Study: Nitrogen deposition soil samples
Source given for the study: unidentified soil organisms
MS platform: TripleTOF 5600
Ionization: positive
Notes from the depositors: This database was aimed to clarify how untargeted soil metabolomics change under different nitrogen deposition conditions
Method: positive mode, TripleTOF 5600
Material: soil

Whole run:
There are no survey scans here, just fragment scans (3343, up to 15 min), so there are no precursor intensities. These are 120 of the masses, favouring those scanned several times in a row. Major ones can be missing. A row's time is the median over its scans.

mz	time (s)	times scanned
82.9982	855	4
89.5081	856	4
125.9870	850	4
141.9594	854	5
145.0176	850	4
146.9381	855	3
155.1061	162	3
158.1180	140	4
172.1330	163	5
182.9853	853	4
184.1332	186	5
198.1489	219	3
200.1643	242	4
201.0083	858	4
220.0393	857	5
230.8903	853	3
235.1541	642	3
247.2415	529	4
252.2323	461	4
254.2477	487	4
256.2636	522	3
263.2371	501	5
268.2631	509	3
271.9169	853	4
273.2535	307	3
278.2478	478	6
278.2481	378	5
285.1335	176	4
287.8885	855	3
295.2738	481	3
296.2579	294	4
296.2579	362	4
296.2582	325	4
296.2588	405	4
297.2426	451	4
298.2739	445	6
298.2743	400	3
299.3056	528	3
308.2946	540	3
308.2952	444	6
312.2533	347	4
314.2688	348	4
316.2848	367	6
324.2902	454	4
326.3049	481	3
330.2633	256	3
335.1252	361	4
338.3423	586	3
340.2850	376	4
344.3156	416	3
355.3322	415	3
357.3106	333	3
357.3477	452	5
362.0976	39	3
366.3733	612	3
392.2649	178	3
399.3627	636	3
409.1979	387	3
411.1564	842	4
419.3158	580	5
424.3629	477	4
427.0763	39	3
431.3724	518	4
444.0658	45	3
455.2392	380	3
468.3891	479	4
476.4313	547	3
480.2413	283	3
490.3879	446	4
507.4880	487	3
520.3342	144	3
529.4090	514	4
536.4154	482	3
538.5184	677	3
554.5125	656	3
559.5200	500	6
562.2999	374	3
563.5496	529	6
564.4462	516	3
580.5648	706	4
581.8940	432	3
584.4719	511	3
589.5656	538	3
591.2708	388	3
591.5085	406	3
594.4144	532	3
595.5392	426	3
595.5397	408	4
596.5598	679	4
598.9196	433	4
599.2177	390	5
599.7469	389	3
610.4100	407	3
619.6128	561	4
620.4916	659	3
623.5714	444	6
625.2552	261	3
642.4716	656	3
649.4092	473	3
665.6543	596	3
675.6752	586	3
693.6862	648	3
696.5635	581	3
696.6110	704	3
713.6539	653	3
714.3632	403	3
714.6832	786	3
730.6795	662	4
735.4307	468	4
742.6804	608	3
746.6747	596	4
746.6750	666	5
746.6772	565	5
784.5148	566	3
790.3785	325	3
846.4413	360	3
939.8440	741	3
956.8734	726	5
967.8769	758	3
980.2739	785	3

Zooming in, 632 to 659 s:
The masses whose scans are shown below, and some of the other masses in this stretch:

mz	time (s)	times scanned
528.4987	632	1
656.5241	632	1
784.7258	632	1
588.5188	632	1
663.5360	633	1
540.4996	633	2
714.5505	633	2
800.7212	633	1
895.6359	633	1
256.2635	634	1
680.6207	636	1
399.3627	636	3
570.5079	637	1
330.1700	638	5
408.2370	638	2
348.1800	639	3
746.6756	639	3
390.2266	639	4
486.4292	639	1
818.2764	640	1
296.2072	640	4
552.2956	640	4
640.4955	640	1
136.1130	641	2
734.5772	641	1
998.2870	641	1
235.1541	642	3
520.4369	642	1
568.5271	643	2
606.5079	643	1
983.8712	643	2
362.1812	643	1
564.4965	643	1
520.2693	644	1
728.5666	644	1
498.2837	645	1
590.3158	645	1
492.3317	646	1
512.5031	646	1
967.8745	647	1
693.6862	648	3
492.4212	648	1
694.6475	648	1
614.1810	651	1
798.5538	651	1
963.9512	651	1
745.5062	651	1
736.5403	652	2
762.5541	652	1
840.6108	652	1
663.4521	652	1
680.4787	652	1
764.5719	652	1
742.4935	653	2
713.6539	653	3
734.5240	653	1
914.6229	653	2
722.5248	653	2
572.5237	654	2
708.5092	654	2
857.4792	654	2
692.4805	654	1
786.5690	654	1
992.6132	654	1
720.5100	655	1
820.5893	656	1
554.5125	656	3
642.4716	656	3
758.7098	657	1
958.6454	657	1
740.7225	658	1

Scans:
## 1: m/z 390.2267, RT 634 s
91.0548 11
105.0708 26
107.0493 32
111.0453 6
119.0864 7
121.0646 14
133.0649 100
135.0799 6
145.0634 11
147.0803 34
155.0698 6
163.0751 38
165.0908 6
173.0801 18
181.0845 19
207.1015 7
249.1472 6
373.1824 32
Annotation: Composition C22H32NO5+; not identified further. (p = 0.99).
Peak formulas, by exact mass: 249.1472 = C15H21O3+; 207.1015 = C12H15O3+; 173.0801 = C8H13O4+; 165.0908 = C10H13O2+; 163.0751 = C10H11O2+; 155.0698 = C8H11O3+; 147.0803 = C10H11O+; 135.0799 = C9H11O+; 133.0649 = C9H9O+; 121.0646 = C8H9O+; 119.0864 = C9H11+; 107.0493 = C7H7O+; 105.0708 = C8H9+; 91.0548 = C7H7+

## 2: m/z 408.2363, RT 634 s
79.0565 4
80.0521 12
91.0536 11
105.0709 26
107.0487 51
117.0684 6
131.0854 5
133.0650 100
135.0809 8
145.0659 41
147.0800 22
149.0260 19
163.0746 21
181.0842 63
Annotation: C22H34NO6+; most likely C22H30O6 as [M+NH4]+. No structure assigned. (p = 0.99).
Peak formulas, by exact mass: 163.0746 = C10H11O2+; 147.0800 = C10H11O+; 145.0659 = C10H9O+; 135.0809 = C9H11O+; 133.0650 = C9H9O+; 131.0854 = C10H11+; 107.0487 = C7H7O+; 105.0709 = C8H9+; 91.0536 = C7H7+

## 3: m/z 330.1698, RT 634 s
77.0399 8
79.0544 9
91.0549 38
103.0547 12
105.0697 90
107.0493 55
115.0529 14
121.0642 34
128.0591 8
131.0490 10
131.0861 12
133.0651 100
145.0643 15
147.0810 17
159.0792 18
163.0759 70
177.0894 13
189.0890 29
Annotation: Tentative: 2,2`-{Methylenebis[(4,1-phenylene)oxymethylene]}bis(oxirane) (C19H20O4, [M+NH4]+), c1cc(OCC2CO2)ccc1Cc1ccc(OCC2CO2)cc1, or a close isomer.
Peak formulas, by exact mass: 163.0759 = C10H11O2+; 147.0810 = C10H11O+; 145.0643 = C10H9O+; 133.0651 = C9H9O+; 121.0642 = C8H9O+; 107.0493 = C7H7O+; 103.0547 = C8H7+; 91.0549 = C7H7+; 79.0544 = C6H7+

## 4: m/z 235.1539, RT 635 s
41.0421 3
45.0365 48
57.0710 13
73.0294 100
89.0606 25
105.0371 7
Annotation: C11H23O5+; most likely C11H22O5 as [M+H]+. No structure assigned. (p = 0.99). Likely class: Carboxylic acids and derivatives.
Peak formulas, by exact mass: 89.0606 = C4H9O2+; 73.0294 = C3H5O2+; 57.0710 = C4H9+
Ranked candidates for C11H22O5 [M+H]+: 2-[2-(2-butoxyethoxy)ethoxy]ethyl formate, CCCCOCCOCCOCCOC=O (29%); none of these (71%)

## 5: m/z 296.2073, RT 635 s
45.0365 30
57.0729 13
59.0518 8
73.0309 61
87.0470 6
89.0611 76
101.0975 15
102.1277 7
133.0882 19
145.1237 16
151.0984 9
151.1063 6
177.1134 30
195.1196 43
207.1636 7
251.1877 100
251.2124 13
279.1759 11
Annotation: Best ion formula, uncertain: C13H30NO6+. This spectrum alone may not be enough to confirm it.

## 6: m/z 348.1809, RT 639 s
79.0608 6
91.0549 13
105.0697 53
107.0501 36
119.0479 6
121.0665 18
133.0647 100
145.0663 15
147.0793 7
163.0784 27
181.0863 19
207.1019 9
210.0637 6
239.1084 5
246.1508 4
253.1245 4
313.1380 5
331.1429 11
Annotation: C19H26NO5+; most likely C19H22O5 as [M+NH4]+. No structure assigned. (p = 0.73).
Peak formulas, by exact mass: 246.1508 = C15H20NO2+; 239.1084 = C16H15O2+; 207.1019 = C12H15O3+; 181.0863 = C10H13O3+; 133.0647 = C9H9O+; 107.0501 = C7H7O+; 105.0697 = C8H9+; 91.0549 = C7H7+
Ranked candidates for C19H22O5 [M+NH4]+: OCC(O)COc1ccc(Cc2ccc(OCC3CO3)cc2)cc1 (13%); OCC(O)COc1ccccc1Cc1ccccc1OCC1CO1 (6%); OCC(O)COc1ccccc1Cc1ccc(OCC2CO2)cc1 (5%); none of these (76%)

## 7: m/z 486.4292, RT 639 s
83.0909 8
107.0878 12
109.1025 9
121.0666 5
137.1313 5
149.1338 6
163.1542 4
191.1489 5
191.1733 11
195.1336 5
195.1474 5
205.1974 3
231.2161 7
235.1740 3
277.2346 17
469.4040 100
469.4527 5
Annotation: Best ion formula, uncertain: C32H56NO2+. (p = 0.78).
Peak formulas, by exact mass: 469.4040 = C32H53O2+ (NH3 lost)

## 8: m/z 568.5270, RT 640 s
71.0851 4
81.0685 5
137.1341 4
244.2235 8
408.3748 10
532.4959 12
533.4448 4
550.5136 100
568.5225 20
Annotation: Best ion formula, uncertain: C35H70NO4+. A better scan would help confirm this.

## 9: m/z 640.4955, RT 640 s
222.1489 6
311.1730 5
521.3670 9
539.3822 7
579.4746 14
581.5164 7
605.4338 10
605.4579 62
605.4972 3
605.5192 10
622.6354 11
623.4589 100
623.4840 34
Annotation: Best ion formula, uncertain: C40H66NO5+.

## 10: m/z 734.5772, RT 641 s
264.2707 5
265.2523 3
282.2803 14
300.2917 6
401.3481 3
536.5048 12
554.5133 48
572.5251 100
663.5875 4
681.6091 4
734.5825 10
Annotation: C40H80NO10+; most likely C40H79NO10 as [M+H]+. No structure assigned. (p = 0.98). Likely class: Sphingolipids.
Peak formulas, by exact mass: 734.5825 = C40H80NO10+ (precursor); 572.5251 = C34H70NO5+; 554.5133 = C34H68NO4+; 536.5048 = C34H66NO3+; 300.2917 = C18H38NO2+; 282.2803 = C18H36NO+

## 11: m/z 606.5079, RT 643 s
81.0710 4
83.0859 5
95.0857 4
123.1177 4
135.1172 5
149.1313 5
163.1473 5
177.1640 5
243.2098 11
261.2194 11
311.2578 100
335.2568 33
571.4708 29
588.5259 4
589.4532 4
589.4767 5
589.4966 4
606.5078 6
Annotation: The fragments point to diacylglycerol: DG 16:1_18:3, C37H64O5, [M+NH4]+. Double-bond positions are not determined.
Peak formulas, by exact mass: 606.5078 = C37H68NO5+ (precursor); 571.4708 = C37H63O4+ (H2O + NH3 lost); 335.2568 = C21H35O3+; 311.2578 = C19H35O3+; 243.2098 = C18H27+; 177.1640 = C13H21+; 163.1473 = C12H19+; 135.1172 = C10H15+; 123.1177 = C9H15+; 95.0857 = C7H11+; 83.0859 = C6H11+; 81.0710 = C6H9+

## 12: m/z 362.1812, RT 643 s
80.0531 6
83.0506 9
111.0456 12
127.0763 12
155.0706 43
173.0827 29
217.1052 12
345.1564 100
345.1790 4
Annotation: Composition C16H28NO8+; not identified further. (p = 0.99). Likely class: Carboxylic acids and derivatives.
Peak formulas, by exact mass: 345.1564 = C16H25O8+ (NH3 lost); 173.0827 = C11H11NO+•; 155.0706 = C8H11O3+; 127.0763 = C7H11O2+

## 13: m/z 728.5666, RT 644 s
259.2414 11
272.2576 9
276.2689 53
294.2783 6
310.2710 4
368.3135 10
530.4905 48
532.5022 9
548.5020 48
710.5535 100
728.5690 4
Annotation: C41H78NO9+; most likely C41H77NO9 as [M+H]+. No structure assigned. (p = 0.95). Likely class: Sphingolipids.
Peak formulas, by exact mass: 728.5690 = C41H78NO9+ (precursor); 710.5535 = C41H76NO8+ (H2O lost); 548.5020 = C35H66NO3+; 294.2783 = C19H36NO+; 276.2689 = C19H34N+; 272.2576 = C16H34NO2+; 259.2414 = C19H31+

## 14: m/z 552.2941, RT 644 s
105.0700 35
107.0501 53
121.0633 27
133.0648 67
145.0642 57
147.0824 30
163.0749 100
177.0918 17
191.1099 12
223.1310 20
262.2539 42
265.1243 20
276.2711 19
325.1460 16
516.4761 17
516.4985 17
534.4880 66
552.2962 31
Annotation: Best ion formula, uncertain: C32H42NO7+. A better scan would help confirm this. (p = 0.75).
Peak formulas, by exact mass: 552.2962 = C32H42NO7+ (precursor); 325.1460 = C20H21O4+; 265.1243 = C18H17O2+; 262.2539 = C18H32N+; 177.0918 = C11H13O2+; 163.0749 = C10H11O2+; 145.0642 = C10H9O+; 133.0648 = C9H9O+; 107.0501 = C7H7O+; 105.0700 = C8H9+

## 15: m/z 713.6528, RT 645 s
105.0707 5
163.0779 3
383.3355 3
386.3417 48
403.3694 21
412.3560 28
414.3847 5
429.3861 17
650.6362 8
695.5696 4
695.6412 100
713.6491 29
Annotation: Best ion formula, uncertain: C46H85N2O3+. (p = 0.61).
Peak formulas, by exact mass: 713.6491 = C46H85N2O3+ (precursor); 695.6412 = C46H83N2O2+ (H2O lost); 429.3861 = C28H49N2O+; 412.3560 = C28H46NO+; 403.3694 = C26H47N2O+; 386.3417 = C26H44NO+; 105.0707 = C8H9+

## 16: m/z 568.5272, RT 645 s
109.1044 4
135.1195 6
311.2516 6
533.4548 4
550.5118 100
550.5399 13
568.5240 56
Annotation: Reads as inorganic or metal-containing ion. (p = 0.80)

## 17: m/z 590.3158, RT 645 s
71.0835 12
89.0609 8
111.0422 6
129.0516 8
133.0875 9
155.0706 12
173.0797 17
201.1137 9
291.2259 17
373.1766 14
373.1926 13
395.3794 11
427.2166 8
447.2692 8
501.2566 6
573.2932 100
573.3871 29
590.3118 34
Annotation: C28H48NO12+; most likely C28H44O12 as [M+NH4]+. No structure assigned. A better scan would help confirm this. (p = 0.87).
Peak formulas, by exact mass: 590.3118 = C28H48NO12+ (precursor); 573.2932 = C28H45O12+ (NH3 lost); 427.2166 = C18H35O11+; 201.1137 = C10H17O4+; 155.0706 = C8H11O3+; 89.0609 = C4H9O2+

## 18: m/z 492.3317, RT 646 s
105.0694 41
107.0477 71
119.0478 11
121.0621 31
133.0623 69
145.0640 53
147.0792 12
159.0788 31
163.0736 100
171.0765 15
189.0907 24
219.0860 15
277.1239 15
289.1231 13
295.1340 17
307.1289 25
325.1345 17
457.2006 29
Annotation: Low-mass fragments fit 105.0694 C8H9+. No confident formula. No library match.

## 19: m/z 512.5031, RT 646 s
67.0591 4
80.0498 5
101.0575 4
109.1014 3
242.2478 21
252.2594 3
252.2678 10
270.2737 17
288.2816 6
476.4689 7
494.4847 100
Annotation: Best ion formula, uncertain: C32H66NO3+. A better scan would help confirm this. Some main peaks are unassigned, so the spectrum may be mixed.

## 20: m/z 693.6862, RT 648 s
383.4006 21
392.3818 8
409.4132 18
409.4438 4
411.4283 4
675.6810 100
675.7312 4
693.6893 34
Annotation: C44H89N2O3+; most likely C44H88N2O3 as [M+H]+. No structure assigned. (p = 0.88).
Peak formulas, by exact mass: 693.6893 = C44H89N2O3+ (precursor); 675.6810 = C44H87N2O2+ (H2O lost); 409.4132 = C26H53N2O+; 383.4006 = C24H51N2O+

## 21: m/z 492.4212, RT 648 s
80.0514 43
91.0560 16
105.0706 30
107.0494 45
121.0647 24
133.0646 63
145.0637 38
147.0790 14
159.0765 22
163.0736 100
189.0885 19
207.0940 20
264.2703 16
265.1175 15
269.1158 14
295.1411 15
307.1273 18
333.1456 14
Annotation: Low-mass fragments fit 159.0765 C6H11N2O3+, 105.0706 C8H9+. No confident formula. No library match.

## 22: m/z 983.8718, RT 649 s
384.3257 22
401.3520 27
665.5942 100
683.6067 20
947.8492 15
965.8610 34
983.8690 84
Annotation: Neutral losses: H2O to 965.8610, 2 H2O to 947.8492. No confident formula. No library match.

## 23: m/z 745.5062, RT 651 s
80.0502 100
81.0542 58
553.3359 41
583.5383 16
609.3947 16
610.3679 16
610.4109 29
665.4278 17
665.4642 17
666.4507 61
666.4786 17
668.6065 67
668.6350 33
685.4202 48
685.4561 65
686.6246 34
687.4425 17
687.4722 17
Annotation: Low-mass fragments fit 80.0502 C5H6N+. No confident formula. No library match.

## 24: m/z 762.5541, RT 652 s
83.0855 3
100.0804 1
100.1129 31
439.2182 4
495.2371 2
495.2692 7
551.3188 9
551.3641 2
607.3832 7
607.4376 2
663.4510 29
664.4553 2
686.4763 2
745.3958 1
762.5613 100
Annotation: Low-mass fragments fit 100.1129 C6H14N+, 83.0855 C6H11+. No confident formula. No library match.

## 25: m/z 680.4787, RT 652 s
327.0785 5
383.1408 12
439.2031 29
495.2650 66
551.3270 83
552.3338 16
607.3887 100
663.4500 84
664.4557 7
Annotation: Likely Tris(2,4-di-tert-butylphenyl)phosphate, CC(C)(C)c1ccc(OP(=O)(Oc2ccc(C(C)(C)C)cc2C(C)(C)C)Oc2ccc(C(C)(C)C)cc2C(C)(C)C)c(C(C)(C)C)c1 (C42H63O4P, [M+NH4]+). (p = 0.72). Likely class: Organic phosphoric acids and derivatives.
Peak formulas, by exact mass: 663.4500 = C42H64O4P+ (NH3 lost); 607.3887 = C38H56O4P+ (C4H11N lost); 552.3338 = C34H49O4P+•; 551.3270 = C34H48O4P+; 495.2650 = C30H40O4P+; 439.2031 = C26H32O4P+; 383.1408 = C22H24O4P+
Ranked candidates for C42H63O4P [M+NH4]+: Tris(2,4-di-tert-butylphenyl)phosphate, CC(C)(C)c1ccc(OP(=O)(Oc2ccc(C(C)(C)C)cc2C(C)(C)C)Oc2ccc(C(C)(C)C)cc2C(C)(C)C)c(C(C)(C)C)c1 (72%); tris(3,5-ditert-butylphenyl) phosphate, CC(C)(C)c1cc(OP(=O)(Oc2cc(C(C)(C)C)cc(C(C)(C)C)c2)Oc2cc(C(C)(C)C)cc(C(C)(C)C)c2)cc(C(C)(C)C)c1 (4%); none of these (24%)

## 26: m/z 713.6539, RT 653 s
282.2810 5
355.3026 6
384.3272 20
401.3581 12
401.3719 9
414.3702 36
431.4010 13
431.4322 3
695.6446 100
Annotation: Best ion formula, uncertain: C46H85N2O3+. (p = 0.65).
Peak formulas, by exact mass: 695.6446 = C46H83N2O2+ (H2O lost); 431.4010 = C28H51N2O+; 401.3719 = C23H49N2O3+; 384.3272 = C26H42NO+; 282.2810 = C18H36NO+

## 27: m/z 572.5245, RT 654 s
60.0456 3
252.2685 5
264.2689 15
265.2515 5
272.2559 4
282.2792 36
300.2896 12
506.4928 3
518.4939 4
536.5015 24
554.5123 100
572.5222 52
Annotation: Tentatively the lipid Cer 34:0;O4 (C34H69NO5, [M+H]+). (p = 0.55).
Peak formulas, by exact mass: 572.5222 = C34H70NO5+ (precursor); 554.5123 = C34H68NO4+ (H2O lost); 536.5015 = C34H66NO3+ (2 H2O lost); 300.2896 = C18H38NO2+; 282.2792 = C18H36NO+; 265.2515 = C18H33O+; 264.2689 = C18H34N+; 252.2685 = C17H34N+

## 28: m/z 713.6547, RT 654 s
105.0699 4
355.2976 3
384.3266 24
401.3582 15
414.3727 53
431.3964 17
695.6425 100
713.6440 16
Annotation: Best ion formula, uncertain: C46H85N2O3+. (p = 0.65).
Peak formulas, by exact mass: 695.6425 = C46H83N2O2+ (H2O lost); 414.3727 = C28H48NO+; 384.3266 = C26H42NO+; 105.0699 = C8H9+

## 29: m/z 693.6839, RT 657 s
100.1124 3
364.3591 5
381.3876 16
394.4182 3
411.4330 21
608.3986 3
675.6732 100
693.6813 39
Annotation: Best ion formula, uncertain: C44H89N2O3+. (p = 0.68).
Peak formulas, by exact mass: 693.6813 = C44H89N2O3+ (precursor); 675.6732 = C44H87N2O2+ (H2O lost); 411.4330 = C26H55N2O+; 364.3591 = C24H46NO+

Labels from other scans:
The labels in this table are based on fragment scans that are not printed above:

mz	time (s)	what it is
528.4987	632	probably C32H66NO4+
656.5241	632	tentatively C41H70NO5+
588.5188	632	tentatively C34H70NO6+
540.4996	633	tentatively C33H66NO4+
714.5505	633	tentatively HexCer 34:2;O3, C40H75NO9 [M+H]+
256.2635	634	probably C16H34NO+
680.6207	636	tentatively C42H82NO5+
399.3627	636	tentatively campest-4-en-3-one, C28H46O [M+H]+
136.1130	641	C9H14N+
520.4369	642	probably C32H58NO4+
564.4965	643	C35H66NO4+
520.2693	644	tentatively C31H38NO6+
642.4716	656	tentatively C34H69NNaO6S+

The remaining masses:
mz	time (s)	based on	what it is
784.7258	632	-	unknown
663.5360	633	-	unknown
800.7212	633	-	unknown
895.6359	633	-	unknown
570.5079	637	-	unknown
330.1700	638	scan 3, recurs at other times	tentatively 2,2`-{Methylenebis[(4,1-phenylene)oxymethylene]}bis(oxirane) or an isomer, C19H20O4 [M+NH4]+, usually a lab contaminant (perhaps background, or a peak's tail)
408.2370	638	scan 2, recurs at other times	probably C22H30O6 [M+NH4]+ (perhaps background, or a peak's tail)
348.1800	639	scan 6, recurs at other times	probably C19H22O5 [M+NH4]+ (perhaps background, or a peak's tail)
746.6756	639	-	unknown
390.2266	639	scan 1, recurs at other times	C22H32NO5+ (perhaps background, or a peak's tail)
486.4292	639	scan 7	tentatively C32H56NO2+
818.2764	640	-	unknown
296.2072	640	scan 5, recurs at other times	tentatively C13H30NO6+ (perhaps background, or a peak's tail)
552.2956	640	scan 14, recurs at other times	tentatively C32H42NO7+ (perhaps background, or a peak's tail)
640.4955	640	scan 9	tentatively C40H66NO5+
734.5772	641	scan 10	probably C40H79NO10 [M+H]+
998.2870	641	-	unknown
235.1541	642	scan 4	probably C11H22O5 [M+H]+
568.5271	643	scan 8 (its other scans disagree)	tentatively C35H70NO4+
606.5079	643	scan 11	DG 16:1_18:3, C37H64O5 [M+NH4]+
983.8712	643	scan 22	unknown
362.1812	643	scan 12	C16H28NO8+
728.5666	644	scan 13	probably C41H77NO9 [M+H]+
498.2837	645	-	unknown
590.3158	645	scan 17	probably C28H44O12 [M+NH4]+
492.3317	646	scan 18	unknown
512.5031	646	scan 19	tentatively C32H66NO3+ (the spectrum may be mixed)
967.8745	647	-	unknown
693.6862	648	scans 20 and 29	probably C44H88N2O3 [M+H]+
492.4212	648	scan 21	unknown
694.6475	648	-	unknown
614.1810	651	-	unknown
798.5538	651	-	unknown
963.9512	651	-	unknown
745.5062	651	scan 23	unknown
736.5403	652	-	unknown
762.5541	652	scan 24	unknown
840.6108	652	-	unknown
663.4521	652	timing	probably [M+H]+ of the molecule that gives 680.4787 (likely Tris(2,4-di-tert-butylphenyl)phosphate), usually a lab contaminant
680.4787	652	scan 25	likely Tris(2,4-di-tert-butylphenyl)phosphate, C42H63O4P [M+NH4]+, usually a lab contaminant
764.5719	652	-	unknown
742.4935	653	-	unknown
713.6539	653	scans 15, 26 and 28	tentatively C46H85N2O3+
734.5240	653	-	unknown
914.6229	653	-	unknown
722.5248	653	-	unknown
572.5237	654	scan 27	tentatively Cer 34:0;O4, C34H69NO5 [M+H]+
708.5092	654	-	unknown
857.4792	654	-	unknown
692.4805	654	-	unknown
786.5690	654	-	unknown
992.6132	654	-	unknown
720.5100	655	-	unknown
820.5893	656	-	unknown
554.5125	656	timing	probably [M+H-H2O]+ of the molecule that gives 572.5237 (tentatively Cer 34:0;O4)
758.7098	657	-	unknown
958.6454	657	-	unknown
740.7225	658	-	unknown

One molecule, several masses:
- At 652 s, 2 masses probably come from one molecule, likely Tris(2,4-di-tert-butylphenyl)phosphate (C42H63O4P), usually a lab contaminant: 680.4787 [M+NH4]+ and 663.4521 [M+H]+.
- At 654 s, 2 masses probably come from one molecule, tentatively Cer 34:0;O4 (C34H69NO5): 572.5237 [M+H]+ and 554.5125 [M+H-H2O]+.